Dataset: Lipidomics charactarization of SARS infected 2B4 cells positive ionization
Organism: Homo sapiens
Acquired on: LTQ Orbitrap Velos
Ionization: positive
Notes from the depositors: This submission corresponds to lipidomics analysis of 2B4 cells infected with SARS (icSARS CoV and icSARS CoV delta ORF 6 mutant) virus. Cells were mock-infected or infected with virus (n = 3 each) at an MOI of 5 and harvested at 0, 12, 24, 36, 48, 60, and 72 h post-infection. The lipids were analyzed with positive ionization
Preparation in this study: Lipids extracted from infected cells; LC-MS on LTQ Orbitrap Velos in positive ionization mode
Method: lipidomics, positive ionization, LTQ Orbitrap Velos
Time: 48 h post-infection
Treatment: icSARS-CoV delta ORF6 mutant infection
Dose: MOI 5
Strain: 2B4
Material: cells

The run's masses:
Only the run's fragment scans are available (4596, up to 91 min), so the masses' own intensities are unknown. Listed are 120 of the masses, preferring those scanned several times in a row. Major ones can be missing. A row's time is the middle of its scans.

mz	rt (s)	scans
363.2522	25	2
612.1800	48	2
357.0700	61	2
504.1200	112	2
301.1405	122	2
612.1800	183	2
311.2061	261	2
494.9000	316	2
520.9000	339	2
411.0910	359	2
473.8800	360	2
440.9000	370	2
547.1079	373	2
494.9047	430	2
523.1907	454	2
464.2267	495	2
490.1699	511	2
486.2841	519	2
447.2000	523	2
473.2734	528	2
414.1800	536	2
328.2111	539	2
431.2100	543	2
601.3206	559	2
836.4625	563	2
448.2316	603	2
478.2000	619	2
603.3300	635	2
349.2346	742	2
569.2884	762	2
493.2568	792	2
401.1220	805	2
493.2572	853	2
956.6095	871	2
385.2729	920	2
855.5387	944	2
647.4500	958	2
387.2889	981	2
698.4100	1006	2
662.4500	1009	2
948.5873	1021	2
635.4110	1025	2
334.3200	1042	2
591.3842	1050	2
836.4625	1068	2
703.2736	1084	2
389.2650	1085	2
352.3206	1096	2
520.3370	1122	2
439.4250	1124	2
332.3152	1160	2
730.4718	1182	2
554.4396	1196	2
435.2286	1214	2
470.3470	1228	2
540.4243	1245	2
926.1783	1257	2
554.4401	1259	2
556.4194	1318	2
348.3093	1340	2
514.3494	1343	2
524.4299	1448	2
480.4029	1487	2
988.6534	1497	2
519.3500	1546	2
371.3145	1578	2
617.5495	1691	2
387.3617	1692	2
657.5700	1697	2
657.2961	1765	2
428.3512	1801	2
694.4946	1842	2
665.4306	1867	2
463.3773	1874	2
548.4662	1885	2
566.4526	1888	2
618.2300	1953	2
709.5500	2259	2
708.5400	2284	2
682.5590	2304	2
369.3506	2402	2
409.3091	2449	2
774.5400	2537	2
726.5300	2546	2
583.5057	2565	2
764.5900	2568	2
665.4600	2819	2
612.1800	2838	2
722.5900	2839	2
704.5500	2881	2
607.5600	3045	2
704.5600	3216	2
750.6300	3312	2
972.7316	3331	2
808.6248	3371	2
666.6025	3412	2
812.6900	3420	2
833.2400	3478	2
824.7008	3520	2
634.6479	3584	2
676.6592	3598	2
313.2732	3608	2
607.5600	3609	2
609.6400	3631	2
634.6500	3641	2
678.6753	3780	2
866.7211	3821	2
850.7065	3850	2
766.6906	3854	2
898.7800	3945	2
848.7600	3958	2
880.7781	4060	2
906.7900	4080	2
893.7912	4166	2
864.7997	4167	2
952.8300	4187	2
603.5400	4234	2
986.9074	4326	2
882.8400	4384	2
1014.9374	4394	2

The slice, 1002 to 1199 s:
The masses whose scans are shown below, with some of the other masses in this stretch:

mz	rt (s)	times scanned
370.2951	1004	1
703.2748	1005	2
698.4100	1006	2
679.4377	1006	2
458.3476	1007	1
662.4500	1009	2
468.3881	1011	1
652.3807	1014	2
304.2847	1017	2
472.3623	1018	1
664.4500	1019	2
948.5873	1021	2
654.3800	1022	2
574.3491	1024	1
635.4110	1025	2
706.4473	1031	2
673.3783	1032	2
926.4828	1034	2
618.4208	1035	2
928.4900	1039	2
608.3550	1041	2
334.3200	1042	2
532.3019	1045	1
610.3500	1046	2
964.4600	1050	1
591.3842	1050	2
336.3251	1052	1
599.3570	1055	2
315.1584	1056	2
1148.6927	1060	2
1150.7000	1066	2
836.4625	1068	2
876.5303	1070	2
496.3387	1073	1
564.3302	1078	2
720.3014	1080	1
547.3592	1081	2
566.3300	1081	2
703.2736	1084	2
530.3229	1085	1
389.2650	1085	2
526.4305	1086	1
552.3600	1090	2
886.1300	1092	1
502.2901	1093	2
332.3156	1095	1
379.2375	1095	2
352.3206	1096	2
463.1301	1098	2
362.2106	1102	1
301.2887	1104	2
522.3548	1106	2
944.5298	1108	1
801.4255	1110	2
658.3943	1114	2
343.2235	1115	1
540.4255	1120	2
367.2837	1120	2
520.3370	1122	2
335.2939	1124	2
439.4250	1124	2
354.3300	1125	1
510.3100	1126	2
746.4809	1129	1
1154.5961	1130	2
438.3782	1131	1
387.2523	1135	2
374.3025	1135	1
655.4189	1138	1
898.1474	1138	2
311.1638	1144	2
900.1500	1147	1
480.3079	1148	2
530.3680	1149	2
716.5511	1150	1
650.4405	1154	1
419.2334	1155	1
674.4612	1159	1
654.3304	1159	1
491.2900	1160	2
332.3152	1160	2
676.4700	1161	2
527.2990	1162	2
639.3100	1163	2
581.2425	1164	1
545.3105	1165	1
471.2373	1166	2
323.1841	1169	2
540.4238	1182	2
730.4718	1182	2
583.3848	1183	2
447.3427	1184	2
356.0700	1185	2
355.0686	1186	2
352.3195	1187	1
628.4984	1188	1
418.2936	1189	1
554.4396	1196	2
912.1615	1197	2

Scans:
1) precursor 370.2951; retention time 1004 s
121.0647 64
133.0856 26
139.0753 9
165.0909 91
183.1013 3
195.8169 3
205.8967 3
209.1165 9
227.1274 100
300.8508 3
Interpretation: Peaks explained: 227.1274 C12H19O4+, 165.0909 C10H13O2+, 139.0753 C8H11O2+, 121.0647 C8H9O+. C21H40NO4+; most likely C21H36O4 as [M+NH4]+. No structure assigned. Likely class: Phenol ethers.
Structure candidates for C21H36O4 [M+NH4]+, most likely first: CCCCCCC(C)(C)c1ccc(OCCOCCOCCO)cc1 (29%); other (71%)

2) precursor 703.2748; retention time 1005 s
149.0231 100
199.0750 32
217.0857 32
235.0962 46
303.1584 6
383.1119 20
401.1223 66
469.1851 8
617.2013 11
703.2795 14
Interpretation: Formula candidates: C39H43O12+ 0.25.

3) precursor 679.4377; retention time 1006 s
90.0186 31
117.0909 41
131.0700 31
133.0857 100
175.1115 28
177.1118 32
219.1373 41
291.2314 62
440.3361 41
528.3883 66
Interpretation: Low-mass fragments fit 133.0857 C6H13O3+, 131.0700 C6H11O3+, 117.0909 C6H13O2+. Possible markers: 133.0857 (polyethylene glycol unit).

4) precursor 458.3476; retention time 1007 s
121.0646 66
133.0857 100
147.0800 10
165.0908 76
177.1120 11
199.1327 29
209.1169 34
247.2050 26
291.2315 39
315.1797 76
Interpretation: Tentatively CCCCCCC(C)(C)c1ccc(OCCOCCOCCOCCOCCO)cc1 or a related isomer (C25H44O6, [M+NH4]+). Likely class: Benzene and substituted derivatives.
Structure candidates for C25H44O6 [M+NH4]+, most likely first: CCCCCCC(C)(C)c1ccc(OCCOCCOCCOCCOCCO)cc1 (32%); CCCCCCCCCc1ccc(OCCOCCOCCOCCOCCO)cc1 (11%); CCCCCC(C)(CC)c1ccc(OCCOCCOCCOCCOCCO)cc1 (4%); CCC(C)CCC(CC)c1ccc(OCCOCCOCCOCCOCCO)cc1 (4%); other (49%)

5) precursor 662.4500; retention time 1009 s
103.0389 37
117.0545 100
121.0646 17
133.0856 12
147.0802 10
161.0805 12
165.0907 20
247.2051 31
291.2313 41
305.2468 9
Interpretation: Tentatively CCCCCCCCCc1ccc(OCCOCCOCCOCCOCCOCCOCCOCCOCC(=O)OC)cc1 or a related isomer (C34H60O11, [M+NH4]+). Likely class: Phenol ethers.
Structure candidates for C34H60O11 [M+NH4]+, most likely first: CCCCCCCCCc1ccc(OCCOCCOCCOCCOCCOCCOCCOCCOCC(=O)OC)cc1 (41%); CCCCCCCCCc1ccc(OCCOCCOCCOCCOCCOCCOCCOCCOCCC(=O)O)cc1 (17%); other (42%)

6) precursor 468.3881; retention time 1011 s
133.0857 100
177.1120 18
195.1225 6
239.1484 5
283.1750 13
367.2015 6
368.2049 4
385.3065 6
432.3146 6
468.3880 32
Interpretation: C24H54NO7+; most likely C24H50O7 as [M+NH4]+. No structure assigned. Likely class: Organooxygen compounds.

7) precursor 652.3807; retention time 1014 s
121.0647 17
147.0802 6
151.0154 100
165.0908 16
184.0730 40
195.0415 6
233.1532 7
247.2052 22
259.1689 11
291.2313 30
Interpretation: Low-mass fragments fit 121.0647 C8H9O+. Formula candidates: C31H59NO11P+ 0.64; C36H55NNaO8+ 0.08.

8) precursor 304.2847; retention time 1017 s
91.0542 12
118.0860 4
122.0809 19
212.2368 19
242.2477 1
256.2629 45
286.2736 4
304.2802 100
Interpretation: Formula candidates: C17H38NO3+ 0.87. The first would be C17H37NO3 as [M+H]+. Assuming C17H38NO3+: fragment formulas: 256.2629 C16H34NO+, 122.0809 C4H12NO3+.

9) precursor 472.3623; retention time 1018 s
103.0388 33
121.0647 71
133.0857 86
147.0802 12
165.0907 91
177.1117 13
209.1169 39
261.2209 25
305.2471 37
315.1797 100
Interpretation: Assigned product ions: 315.1797 C16H27O6+, 165.0907 C10H13O2+. C26H50NO6+; most likely C26H46O6 as [M+NH4]+. No structure assigned.
Structure candidates for C26H46O6 [M+NH4]+, most likely first: CCCCCCCCCCc1ccc(OCCOCCOCCOCCOCCO)cc1 (in silico) (15%); other (85%)

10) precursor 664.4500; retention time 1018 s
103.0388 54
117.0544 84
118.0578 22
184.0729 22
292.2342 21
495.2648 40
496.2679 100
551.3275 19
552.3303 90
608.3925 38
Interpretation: Low-mass fragments fit 117.0544 C5H9O3+, 103.0388 C4H7O3+. Formula candidates: C34H67NO9P+ 0.12.

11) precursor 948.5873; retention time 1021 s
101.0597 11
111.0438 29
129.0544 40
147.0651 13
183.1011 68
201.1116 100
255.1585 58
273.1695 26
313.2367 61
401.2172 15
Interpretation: Low-mass fragments fit 129.0544 C6H9O3+, 101.0597 C5H9O2+.

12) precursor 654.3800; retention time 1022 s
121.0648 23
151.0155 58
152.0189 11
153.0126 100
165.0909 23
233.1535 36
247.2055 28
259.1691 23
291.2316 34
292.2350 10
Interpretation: Low-mass fragments fit 121.0648 C8H9O+.

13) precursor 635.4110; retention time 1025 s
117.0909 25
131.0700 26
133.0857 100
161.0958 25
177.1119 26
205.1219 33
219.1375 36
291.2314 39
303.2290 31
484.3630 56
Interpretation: Low-mass fragments fit 133.0857 C6H13O3+, 131.0700 C6H11O3+, 117.0909 C6H13O2+. Possible markers: 133.0857 (polyethylene glycol unit).

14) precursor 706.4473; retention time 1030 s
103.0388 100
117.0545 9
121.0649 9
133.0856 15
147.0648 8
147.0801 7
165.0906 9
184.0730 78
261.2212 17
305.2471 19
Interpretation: Low-mass fragments fit 121.0649 C8H9O+, 117.0545 C5H9O3+, 103.0388 C4H7O3+. Formula candidates: C32H69NO13P+ 0.08.

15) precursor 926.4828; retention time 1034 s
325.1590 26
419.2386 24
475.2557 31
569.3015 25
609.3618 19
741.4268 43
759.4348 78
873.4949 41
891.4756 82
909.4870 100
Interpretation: The ion is C57H68NO10+. Likely class: Benzene and substituted derivatives. A better scan would help confirm this.

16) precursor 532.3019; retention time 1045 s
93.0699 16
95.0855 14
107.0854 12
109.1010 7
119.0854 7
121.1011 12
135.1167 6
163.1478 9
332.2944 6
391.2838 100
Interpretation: Peaks explained: 391.2838 C24H39O4+, 163.1478 C12H19+, 121.1011 C9H13+, 107.0854 C8H11+, 95.0855 C7H11+, 93.0699 C7H9+. The ion is C26H47NO8P+. Likely class: Glycerophospholipids.

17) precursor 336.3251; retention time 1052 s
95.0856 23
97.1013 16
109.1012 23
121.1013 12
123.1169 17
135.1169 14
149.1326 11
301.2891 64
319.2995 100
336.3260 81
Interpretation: The ion is C22H42NO+.

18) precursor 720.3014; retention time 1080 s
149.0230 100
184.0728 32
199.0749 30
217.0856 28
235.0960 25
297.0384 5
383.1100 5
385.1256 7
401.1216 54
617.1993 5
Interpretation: No confident match or formula.

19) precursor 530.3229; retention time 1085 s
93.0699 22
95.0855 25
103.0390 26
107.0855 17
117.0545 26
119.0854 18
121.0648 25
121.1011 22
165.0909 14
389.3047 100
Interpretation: Fragment formulas: 389.3047 C25H41O3+, 117.0545 C5H9O3+, 103.0390 C4H7O3+. Fragments are those of a lysophosphatidylethanolamine. Mass fits LPE 22:4, C27H48NO7P, as [M+H]+. The chain is known only by its carbons and double bonds.

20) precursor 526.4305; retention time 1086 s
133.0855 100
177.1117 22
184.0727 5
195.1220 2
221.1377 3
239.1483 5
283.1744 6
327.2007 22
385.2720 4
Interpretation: Assigned ions: 327.2007 C14H31O8+, 283.1744 C12H27O7+, 239.1483 C10H23O6+. C27H60NO8+; most likely C27H56O8 as [M+NH4]+. No structure assigned. Likely class: Organooxygen compounds.
Structure candidates for C27H56O8 [M+NH4]+, most likely first: CCCCCCCCCCCCCOCCOCCOCCOCCOCCOCCOCCO (17%); CCCCCCCCCCCC(C)OCCOCCOCCOCCOCCOCCOCCO (in silico) (9%); other (74%)

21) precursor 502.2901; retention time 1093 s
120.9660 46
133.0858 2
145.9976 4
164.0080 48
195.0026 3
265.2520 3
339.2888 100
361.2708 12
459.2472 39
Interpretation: C23H46NNaO7P+; most likely C23H46NO7P as [M+Na]+. No structure assigned. Likely class: Glycerophospholipids.

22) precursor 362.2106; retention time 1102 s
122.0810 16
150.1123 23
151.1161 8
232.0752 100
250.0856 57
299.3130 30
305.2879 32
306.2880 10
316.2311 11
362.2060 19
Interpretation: Assigned ions: 250.0856 C16H12NO2+, 232.0752 C16H10NO+. Tentatively Octocrylene, CCCCC(CC)COC(=O)C(C#N)=C(c1ccccc1)c1ccccc1 (C24H27NO2, [M+H]+). Likely class: Benzene and substituted derivatives.
Structure candidates for C24H27NO2 [M+H]+, most likely first: Octocrylene, CCCCC(CC)COC(=O)C(C#N)=C(c1ccccc1)c1ccccc1 (64%); octan-2-yl 2-cyano-3,3-diphenylprop-2-enoate, CCCCCCC(C)OC(=O)C(C#N)=C(c1ccccc1)c1ccccc1 (10%); octyl 2-cyano-3,3-diphenylprop-2-enoate, CCCCCCCCOC(=O)C(C#N)=C(c1ccccc1)c1ccccc1 (4%); other (22%)

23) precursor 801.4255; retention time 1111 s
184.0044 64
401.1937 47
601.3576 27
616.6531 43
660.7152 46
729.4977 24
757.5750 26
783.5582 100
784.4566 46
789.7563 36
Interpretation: Ion formula probably C40H65O16+. A better scan would help confirm this. Much of the strong signal is not assigned to this ion.

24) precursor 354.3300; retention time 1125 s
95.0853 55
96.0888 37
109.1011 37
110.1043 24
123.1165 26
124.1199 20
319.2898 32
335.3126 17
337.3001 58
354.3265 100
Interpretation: Low-mass fragments fit 123.1165 C9H15+, 109.1011 C8H13+, 95.0853 C7H11+.

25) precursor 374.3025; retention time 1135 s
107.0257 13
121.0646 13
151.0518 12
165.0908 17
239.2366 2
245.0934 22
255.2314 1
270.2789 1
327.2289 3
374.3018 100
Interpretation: Ion formula probably C22H41NNaO2+. This ion alone may not settle the call.

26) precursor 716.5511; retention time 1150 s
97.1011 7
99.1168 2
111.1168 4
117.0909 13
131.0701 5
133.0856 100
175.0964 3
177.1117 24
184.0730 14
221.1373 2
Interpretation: Tentatively CCCCCCCCCCCCCCOCCOCCOCCOCCOCCOCCOCCOCCOCCOCCOCCO or a related isomer (C36H74O12, [M+NH4]+). Likely class: Organooxygen compounds.

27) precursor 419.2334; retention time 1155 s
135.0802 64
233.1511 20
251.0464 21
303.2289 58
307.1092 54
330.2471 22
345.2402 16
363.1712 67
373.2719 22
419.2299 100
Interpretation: Mass differences fit C4H8 to 363.1712. Low-mass fragments fit 135.0802 C9H11O+.

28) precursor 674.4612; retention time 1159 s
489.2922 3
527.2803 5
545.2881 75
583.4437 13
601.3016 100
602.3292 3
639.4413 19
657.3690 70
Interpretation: Ion formula probably C39H64NO8+. A better scan would help confirm this. Much of the strong signal is not assigned to this ion.

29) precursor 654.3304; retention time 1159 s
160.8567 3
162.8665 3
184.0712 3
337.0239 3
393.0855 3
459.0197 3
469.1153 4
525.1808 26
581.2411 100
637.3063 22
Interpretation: Mass differences fit NH3 to 637.3063. Fragments: 637.3063 C33H51O8P2+, 581.2411 C29H43O8P2+, 525.1808 C25H35O8P2+, 469.1153 C21H27O8P2+. Ion formula probably C33H54NO8P2+.
Structure candidates for C33H50O8P2 [M+NH4]+, most likely first: CC(C)(C)c1ccc(OP2(=O)OCC3(CO2)COP(=O)(Oc2ccc(C(C)(C)C)cc2C(C)(C)C)OC3)c(C(C)(C)C)c1 (33%); other (67%)

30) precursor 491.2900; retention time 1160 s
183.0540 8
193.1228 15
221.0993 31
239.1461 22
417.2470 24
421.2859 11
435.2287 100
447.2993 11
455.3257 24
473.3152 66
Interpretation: Mass differences fit CO2 to 447.2993, C4H8 to 435.2287.

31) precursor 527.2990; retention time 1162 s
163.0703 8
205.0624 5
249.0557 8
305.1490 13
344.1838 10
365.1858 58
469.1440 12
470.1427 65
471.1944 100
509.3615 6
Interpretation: Ion formula probably C31H43O7+. A better scan would help confirm this. Much of the strong signal is not assigned to this ion.

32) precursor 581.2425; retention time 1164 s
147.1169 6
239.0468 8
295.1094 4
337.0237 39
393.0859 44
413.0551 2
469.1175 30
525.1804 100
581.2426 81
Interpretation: Mass differences fit C4H8 to 525.1804. Low-mass fragments fit 147.1169 C11H15+.

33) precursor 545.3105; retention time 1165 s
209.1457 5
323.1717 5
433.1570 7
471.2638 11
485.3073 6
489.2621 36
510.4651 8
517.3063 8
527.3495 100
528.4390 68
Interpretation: Ion formula probably C31H45O8+. This ion alone may not settle the call. Much of the strong signal is not assigned to this ion.

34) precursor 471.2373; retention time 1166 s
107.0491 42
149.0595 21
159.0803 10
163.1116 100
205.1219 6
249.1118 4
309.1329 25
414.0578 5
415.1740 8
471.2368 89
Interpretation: C27H35O7+; most likely C27H34O7 as [M+H]+. No structure assigned.
Structure candidates for C27H34O7 [M+H]+, most likely first: CC(C)(C)c1cc(CCC(=O)OCC2(COC(=O)CCc3ccc(O)cc3)COC2)ccc1O (in silico) (17%); other (83%)

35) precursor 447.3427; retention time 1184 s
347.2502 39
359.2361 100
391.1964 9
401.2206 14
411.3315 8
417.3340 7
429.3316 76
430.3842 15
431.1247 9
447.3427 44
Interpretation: Mass differences fit H2O to 429.3316. Ion formula probably C26H48NaO4+. A better scan would help confirm this. Much of the strong signal is not assigned to this ion.

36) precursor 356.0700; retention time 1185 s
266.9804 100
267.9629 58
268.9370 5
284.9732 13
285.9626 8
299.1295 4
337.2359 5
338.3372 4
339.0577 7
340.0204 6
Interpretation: Likely inorganic or metal-containing ion. A better scan would help confirm this.

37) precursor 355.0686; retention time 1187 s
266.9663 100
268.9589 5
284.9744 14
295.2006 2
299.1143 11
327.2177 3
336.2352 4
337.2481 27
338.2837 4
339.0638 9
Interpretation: Likely inorganic or metal-containing ion. A better scan would help confirm this.

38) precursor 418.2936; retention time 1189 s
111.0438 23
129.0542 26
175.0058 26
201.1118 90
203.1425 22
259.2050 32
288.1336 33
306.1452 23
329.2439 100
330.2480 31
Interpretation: Ion formula probably C25H40NO4+. A better scan would help confirm this.

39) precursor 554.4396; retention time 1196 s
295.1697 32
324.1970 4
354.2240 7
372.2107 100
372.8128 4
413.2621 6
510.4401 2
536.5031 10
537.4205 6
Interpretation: Ion formula probably C32H60NO6+. A better scan would help confirm this. Much of the strong signal is not assigned to this ion.

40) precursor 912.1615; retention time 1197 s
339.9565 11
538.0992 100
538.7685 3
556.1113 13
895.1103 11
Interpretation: Tentatively 3-Hydroxy-3-methylglutaryl-CoA, CC(O)(CC(=O)O)CC(=O)SCCNC(=O)CCNC(=O)C(O)C(C)(C)COP(=O)(O)OP(=O)(O)OCC1OC(n2cnc3c(N)ncnc32)C(O)C1OP(=O)(O)O (C27H44N7O20P3S, [M+H]+).
Structure candidates for C27H44N7O20P3S [M+H]+, most likely first: 3-Hydroxy-3-methylglutaryl-CoA, CC(O)(CC(=O)O)CC(=O)SCCNC(=O)CCNC(=O)C(O)C(C)(C)COP(=O)(O)OP(=O)(O)OCC1OC(n2cnc3c(N)ncnc32)C(O)C1OP(=O)(O)O (56%); other (44%)

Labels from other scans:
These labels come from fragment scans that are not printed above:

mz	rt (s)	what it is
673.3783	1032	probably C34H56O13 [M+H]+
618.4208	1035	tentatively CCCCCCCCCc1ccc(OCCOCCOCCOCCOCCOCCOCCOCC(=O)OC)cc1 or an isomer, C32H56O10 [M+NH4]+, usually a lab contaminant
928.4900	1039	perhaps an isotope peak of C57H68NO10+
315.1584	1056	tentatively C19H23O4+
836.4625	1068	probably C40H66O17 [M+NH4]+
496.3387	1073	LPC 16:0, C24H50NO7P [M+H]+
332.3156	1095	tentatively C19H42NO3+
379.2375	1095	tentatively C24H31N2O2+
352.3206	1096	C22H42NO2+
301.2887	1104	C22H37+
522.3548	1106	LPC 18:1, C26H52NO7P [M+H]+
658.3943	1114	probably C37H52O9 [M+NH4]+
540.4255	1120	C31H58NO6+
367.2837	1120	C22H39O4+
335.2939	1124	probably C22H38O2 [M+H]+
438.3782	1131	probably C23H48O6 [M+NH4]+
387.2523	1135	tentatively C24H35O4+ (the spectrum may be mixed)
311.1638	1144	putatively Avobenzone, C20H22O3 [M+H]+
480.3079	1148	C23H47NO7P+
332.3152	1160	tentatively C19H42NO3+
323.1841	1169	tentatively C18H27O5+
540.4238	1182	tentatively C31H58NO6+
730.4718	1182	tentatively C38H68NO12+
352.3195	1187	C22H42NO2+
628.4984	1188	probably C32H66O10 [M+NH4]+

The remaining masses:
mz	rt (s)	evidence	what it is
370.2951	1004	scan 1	probably C21H36O4 [M+NH4]+
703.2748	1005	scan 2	no label
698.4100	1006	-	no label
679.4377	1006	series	probably an ethoxylated polymer, in a series 44.026 Da apart in neutral mass
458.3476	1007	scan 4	tentatively CCCCCCC(C)(C)c1ccc(OCCOCCOCCOCCOCCO)cc1 or an isomer, C25H44O6 [M+NH4]+, usually a lab contaminant
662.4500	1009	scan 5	tentatively CCCCCCCCCc1ccc(OCCOCCOCCOCCOCCOCCOCCOCCOCC(=O)OC)cc1 or an isomer, C34H60O11 [M+NH4]+, usually a lab contaminant
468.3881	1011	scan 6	probably C24H50O7 [M+NH4]+
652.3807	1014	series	probably an ethoxylated polymer, in a series 44.026 Da apart in neutral mass
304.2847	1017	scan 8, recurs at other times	no label (perhaps background, or a peak's tail)
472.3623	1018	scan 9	probably C26H46O6 [M+NH4]+
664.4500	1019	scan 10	no label
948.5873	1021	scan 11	no label
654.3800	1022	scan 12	no label
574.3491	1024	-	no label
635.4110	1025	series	probably an ethoxylated polymer, in a series 44.026 Da apart in neutral mass
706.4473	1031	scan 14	no label
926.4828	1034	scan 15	probably C57H68NO10+
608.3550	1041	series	probably an ethoxylated polymer, in a series 44.026 Da apart in neutral mass
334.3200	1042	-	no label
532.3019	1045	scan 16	C26H47NO8P+
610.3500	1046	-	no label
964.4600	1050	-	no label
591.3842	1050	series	probably an ethoxylated polymer, in a series 44.026 Da apart in neutral mass
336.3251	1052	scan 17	C22H42NO+
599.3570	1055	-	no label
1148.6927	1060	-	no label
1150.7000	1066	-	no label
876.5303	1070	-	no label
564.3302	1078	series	probably an ethoxylated polymer, in a series 44.026 Da apart in neutral mass
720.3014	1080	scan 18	no label
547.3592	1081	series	probably an ethoxylated polymer, in a series 44.026 Da apart in neutral mass
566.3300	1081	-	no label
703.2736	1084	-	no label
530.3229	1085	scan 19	LPE 22:4, C27H48NO7P [M+H]+
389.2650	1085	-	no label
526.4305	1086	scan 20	probably C27H56O8 [M+NH4]+
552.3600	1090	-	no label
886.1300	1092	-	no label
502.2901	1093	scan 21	probably C23H46NO7P [M+Na]+
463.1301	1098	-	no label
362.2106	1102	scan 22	tentatively Octocrylene, C24H27NO2 [M+H]+, usually a lab contaminant
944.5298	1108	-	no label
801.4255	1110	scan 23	tentatively C40H65O16+ (the spectrum may be mixed)
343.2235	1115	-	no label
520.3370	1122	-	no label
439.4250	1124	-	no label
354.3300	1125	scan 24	no label
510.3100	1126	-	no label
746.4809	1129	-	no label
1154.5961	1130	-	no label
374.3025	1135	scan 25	tentatively C22H41NNaO2+
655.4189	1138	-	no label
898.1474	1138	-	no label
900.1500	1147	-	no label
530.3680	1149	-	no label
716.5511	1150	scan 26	tentatively CCCCCCCCCCCCCCOCCOCCOCCOCCOCCOCCOCCOCCOCCOCCOCCO or an isomer, C36H74O12 [M+NH4]+, usually a lab contaminant
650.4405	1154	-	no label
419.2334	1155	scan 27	no label
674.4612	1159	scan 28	tentatively C39H64NO8+ (the spectrum may be mixed)
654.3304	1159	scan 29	tentatively C33H54NO8P2+
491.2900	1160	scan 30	no label
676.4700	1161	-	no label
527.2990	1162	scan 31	tentatively C31H43O7+ (the spectrum may be mixed)
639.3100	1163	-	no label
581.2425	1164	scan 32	no label
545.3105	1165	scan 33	tentatively C31H45O8+ (the spectrum may be mixed)
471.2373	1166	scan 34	probably C27H34O7 [M+H]+
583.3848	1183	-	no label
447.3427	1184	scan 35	tentatively C26H48NaO4+ (the spectrum may be mixed)
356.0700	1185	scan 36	probably an inorganic or metal-containing ion
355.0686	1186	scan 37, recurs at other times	probably an inorganic or metal-containing ion (perhaps background, or a peak's tail)
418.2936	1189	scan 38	tentatively C25H40NO4+
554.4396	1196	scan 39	tentatively C32H60NO6+ (the spectrum may be mixed)
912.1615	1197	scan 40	tentatively 3-Hydroxy-3-methylglutaryl-CoA, C27H44N7O20P3S [M+H]+